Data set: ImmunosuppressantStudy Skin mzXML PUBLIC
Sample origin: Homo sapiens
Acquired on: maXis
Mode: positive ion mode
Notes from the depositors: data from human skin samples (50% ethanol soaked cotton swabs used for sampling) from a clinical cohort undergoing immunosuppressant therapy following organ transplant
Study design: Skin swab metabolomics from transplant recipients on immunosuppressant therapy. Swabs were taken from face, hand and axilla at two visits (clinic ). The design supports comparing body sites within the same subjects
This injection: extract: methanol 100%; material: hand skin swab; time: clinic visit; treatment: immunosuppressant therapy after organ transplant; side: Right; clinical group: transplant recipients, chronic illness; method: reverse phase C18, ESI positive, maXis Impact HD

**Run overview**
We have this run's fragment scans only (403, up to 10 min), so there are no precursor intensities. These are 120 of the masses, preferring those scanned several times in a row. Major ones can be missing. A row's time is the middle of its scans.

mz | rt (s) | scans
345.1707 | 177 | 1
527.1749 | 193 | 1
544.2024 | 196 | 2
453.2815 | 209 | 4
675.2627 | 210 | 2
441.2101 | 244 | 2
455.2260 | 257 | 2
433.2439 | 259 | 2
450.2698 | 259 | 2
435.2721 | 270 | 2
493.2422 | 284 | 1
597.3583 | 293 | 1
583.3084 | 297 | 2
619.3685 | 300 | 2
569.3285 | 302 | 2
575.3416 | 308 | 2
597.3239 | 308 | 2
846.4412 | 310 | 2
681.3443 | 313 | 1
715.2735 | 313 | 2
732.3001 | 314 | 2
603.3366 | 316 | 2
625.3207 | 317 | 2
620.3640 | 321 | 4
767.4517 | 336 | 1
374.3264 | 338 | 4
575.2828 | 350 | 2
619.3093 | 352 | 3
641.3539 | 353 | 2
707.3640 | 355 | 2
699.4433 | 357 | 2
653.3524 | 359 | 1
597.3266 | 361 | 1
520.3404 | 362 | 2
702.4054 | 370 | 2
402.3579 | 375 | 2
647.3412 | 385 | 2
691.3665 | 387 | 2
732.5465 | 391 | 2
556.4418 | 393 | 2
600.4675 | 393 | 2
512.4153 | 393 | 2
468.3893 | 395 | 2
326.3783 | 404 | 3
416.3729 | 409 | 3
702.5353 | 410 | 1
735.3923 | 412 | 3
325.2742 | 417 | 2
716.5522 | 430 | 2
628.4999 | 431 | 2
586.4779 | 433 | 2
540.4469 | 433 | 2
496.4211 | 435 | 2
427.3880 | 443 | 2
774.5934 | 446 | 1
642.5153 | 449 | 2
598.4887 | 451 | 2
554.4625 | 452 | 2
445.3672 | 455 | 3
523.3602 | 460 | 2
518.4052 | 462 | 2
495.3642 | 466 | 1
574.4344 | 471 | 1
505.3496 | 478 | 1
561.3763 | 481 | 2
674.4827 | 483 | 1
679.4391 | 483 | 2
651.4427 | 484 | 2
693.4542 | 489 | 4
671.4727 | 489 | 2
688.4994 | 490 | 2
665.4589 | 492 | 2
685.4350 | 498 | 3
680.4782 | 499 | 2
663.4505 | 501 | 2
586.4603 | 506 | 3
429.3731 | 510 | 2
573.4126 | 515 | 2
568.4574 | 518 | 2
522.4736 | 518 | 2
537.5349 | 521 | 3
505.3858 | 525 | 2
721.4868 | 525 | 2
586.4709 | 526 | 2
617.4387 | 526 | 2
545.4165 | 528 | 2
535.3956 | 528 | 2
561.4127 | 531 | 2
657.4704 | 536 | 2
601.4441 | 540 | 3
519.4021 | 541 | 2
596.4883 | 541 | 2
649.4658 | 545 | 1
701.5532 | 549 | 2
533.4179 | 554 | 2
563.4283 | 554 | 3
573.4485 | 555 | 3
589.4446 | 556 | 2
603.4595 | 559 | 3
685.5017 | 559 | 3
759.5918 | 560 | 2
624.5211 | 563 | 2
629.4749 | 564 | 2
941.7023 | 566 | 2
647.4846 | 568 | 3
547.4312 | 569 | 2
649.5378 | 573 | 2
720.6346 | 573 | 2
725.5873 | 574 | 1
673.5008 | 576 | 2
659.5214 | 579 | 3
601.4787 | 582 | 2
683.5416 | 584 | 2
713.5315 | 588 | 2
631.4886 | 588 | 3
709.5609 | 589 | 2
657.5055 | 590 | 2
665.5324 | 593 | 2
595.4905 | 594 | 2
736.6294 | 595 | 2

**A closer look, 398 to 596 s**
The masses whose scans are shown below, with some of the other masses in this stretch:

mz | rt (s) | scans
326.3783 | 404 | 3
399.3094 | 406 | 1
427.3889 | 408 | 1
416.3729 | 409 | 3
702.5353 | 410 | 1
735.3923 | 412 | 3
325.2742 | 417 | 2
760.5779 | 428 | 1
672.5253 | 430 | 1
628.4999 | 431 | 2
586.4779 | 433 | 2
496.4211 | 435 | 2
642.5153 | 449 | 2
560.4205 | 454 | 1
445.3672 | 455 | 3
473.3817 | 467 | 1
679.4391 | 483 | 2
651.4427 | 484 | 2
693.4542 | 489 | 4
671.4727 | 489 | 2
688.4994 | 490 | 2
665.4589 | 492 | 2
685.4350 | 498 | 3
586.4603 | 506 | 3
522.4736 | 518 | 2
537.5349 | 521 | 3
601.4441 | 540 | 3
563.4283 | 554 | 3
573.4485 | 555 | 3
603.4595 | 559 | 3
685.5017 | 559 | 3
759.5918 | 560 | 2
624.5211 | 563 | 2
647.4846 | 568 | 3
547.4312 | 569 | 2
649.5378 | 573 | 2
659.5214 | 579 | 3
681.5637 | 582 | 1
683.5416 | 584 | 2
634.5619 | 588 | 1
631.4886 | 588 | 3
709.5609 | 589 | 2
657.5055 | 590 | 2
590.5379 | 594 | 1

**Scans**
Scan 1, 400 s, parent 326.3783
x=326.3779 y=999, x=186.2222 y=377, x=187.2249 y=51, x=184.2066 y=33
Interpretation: [M]+ of C22H48N; probably Didecyl-dimethylammonium, CCCCCCCCCC[N+](C)(C)CCCCCCCCCC or a near isomer. This scan alone may not settle the call.
Structure candidates for C22H48N [M]+, most likely first: Didecyl-dimethylammonium, CCCCCCCCCC[N+](C)(C)CCCCCCCCCC: 0.27 | not listed: 0.73

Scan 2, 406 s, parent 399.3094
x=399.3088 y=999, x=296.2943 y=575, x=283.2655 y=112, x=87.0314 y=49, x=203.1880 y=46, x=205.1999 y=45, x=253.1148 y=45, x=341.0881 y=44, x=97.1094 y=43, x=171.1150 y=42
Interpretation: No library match. Formula: undetermined.

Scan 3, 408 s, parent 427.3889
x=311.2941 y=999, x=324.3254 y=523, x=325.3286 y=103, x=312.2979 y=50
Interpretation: Tentatively carboxymethyl-dimethyl-[3-(octadecanoylamino)propyl]azanium, CCCCCCCCCCCCCCCCCC(=O)NCCC[N+](C)(C)CC(=O)[O-] or a related isomer (C25H50N2O3, [M+H]+).

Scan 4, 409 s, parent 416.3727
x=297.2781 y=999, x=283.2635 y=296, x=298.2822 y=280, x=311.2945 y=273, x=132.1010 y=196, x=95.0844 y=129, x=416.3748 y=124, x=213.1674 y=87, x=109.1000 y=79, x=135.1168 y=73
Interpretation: Best ion formula, uncertain: C24H50NO4+.
Structure candidates, most likely first: CCCCCCCCCCCCCCCCCC(=O)OCCN(CCO)CCO as [M+H]+: 0.10 | Dilauroyl peroxide, CCCCCCCCCCCC(=O)OOC(=O)CCCCCCCCCCC as [M+NH4]+: 0.08 | not listed: 0.82

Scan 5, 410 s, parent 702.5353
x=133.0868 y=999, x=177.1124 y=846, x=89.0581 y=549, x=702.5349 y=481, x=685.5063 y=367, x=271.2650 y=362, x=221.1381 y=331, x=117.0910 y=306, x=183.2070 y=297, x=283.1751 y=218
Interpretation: C35H76NO12+; most likely C35H72O12 as [M+NH4]+. No structure assigned. Class: Organooxygen compounds.
Structure candidates for C35H72O12 [M+NH4]+, most likely first: CCCCCCCCCCCCCOCCOCCOCCOCCOCCOCCOCCOCCOCCOCCOCCO: 0.29 | CC(C)CCCCCCCCCCOCCOCCOCCOCCOCCOCCOCCOCCOCCOCCOCCO: 0.05 | not listed: 0.66

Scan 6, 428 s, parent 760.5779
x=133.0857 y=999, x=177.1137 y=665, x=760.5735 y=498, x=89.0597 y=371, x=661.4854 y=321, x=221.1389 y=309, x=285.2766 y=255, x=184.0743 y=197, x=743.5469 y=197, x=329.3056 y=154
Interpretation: C38H82NO13+; most likely C38H78O13 as [M+NH4]+. No structure assigned. Class: Organooxygen compounds.
Structure candidates for C38H78O13 [M+NH4]+, most likely first: CCCCCCCCCCCCCCOCCOCCOCCOCCOCCOCCOCCOCCOCCOCCOCCOCCO: 0.29 | not listed: 0.71

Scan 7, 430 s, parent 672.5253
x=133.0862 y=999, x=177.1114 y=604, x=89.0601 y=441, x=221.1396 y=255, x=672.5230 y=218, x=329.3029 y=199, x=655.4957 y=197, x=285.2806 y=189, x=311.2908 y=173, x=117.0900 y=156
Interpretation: C34H74NO11+; most likely C34H70O11 as [M+NH4]+. No structure assigned.
Structure candidates for C34H70O11 [M+NH4]+, most likely first: CCCCCCCCCCCCCCOCCOCCOCCOCCOCCOCCOCCOCCOCCOCCO: 0.32 | not listed: 0.68

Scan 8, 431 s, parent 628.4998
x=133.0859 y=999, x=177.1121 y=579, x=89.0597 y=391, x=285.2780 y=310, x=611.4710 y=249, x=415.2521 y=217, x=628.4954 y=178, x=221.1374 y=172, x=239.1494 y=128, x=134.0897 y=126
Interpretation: C32H70NO10+; most likely C32H66O10 as [M+NH4]+. No structure assigned. Class: Organooxygen compounds.

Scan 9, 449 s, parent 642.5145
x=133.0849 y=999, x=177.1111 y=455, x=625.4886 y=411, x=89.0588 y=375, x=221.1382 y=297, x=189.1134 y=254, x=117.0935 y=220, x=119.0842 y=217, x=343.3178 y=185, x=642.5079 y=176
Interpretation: C33H72NO10+; most likely C33H68O10 as [M+NH4]+. No structure assigned.

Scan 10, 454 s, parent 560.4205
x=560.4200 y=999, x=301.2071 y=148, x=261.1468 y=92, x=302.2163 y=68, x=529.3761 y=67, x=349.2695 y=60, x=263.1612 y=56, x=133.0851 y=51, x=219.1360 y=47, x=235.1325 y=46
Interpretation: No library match. Formula: undetermined.

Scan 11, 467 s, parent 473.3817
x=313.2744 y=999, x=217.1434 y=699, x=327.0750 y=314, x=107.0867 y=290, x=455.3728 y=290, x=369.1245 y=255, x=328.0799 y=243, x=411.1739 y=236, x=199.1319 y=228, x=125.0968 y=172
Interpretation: Best ion formula, uncertain: C27H53O6+. This scan alone may not settle the call.

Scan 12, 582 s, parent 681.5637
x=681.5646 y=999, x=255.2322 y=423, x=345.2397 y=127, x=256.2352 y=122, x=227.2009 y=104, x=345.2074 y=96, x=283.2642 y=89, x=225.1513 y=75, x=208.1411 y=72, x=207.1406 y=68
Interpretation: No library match. Formula: undetermined.

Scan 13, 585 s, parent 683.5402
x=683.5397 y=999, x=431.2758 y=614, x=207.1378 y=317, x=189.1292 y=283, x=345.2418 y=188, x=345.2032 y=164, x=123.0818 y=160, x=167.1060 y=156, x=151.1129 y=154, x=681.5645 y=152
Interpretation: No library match. Formula: undetermined. By mass alone: 151.1129 C10H15O+.

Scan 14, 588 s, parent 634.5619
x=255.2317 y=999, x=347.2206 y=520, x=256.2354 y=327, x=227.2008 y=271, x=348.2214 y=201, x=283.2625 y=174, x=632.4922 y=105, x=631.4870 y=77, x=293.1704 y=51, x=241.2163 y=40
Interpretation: Best ion formula, uncertain: C36H76NO7+.
Structure candidates for C36H72O7 [M+NH4]+, most likely first: CCCCCCCCCCCCCC(=O)OCCOCCOCCOCCOCCOCCCCCCCCCCCC (in silico): 0.15 | not listed: 0.85

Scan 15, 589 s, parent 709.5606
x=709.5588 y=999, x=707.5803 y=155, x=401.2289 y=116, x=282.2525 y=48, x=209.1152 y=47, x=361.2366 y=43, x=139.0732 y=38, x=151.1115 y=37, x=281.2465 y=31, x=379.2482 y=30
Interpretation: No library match. Formula: undetermined.

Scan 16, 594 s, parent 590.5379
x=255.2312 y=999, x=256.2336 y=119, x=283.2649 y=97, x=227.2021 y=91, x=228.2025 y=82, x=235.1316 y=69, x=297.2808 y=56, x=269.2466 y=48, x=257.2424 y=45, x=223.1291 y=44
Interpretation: Best ion formula, uncertain: C34H72NO6+. This scan alone may not settle the call.

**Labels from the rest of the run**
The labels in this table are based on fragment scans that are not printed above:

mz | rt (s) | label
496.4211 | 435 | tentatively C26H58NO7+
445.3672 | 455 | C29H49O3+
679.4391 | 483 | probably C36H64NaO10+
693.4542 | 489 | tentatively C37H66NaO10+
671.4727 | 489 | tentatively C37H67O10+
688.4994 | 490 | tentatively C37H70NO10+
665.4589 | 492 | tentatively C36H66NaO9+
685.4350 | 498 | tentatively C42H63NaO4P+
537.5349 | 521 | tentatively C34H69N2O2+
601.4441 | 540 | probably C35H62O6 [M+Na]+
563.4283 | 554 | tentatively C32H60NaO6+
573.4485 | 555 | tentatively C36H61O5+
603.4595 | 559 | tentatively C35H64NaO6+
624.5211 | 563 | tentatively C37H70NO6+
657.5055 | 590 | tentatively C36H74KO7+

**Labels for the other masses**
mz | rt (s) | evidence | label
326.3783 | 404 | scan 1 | likely Didecyl-dimethylammonium or an isomer, C22H48N [M]+, usually a lab contaminant
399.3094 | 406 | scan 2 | no label
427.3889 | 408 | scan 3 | tentatively carboxymethyl-dimethyl-[3-(octadecanoylamino)propyl]azanium or an isomer, C25H50N2O3 [M+H]+, usually a lab contaminant
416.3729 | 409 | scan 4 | tentatively C24H50NO4+
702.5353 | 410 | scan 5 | probably C35H72O12 [M+NH4]+
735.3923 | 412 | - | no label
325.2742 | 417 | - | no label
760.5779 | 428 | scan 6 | probably C38H78O13 [M+NH4]+
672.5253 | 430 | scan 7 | probably C34H70O11 [M+NH4]+
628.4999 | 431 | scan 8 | probably C32H66O10 [M+NH4]+
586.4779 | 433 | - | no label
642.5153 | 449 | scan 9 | probably C33H68O10 [M+NH4]+, in a PEG-type series, so probably a contaminant
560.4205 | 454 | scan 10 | no label
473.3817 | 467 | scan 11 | tentatively C27H53O6+
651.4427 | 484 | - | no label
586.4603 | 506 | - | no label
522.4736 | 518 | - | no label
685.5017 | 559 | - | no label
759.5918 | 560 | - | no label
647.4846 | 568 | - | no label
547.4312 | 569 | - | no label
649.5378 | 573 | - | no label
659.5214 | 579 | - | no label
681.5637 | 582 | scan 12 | no label
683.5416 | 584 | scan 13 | no label
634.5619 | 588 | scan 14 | tentatively C36H76NO7+
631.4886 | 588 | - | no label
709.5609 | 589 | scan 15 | no label
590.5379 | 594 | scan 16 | tentatively C34H72NO6+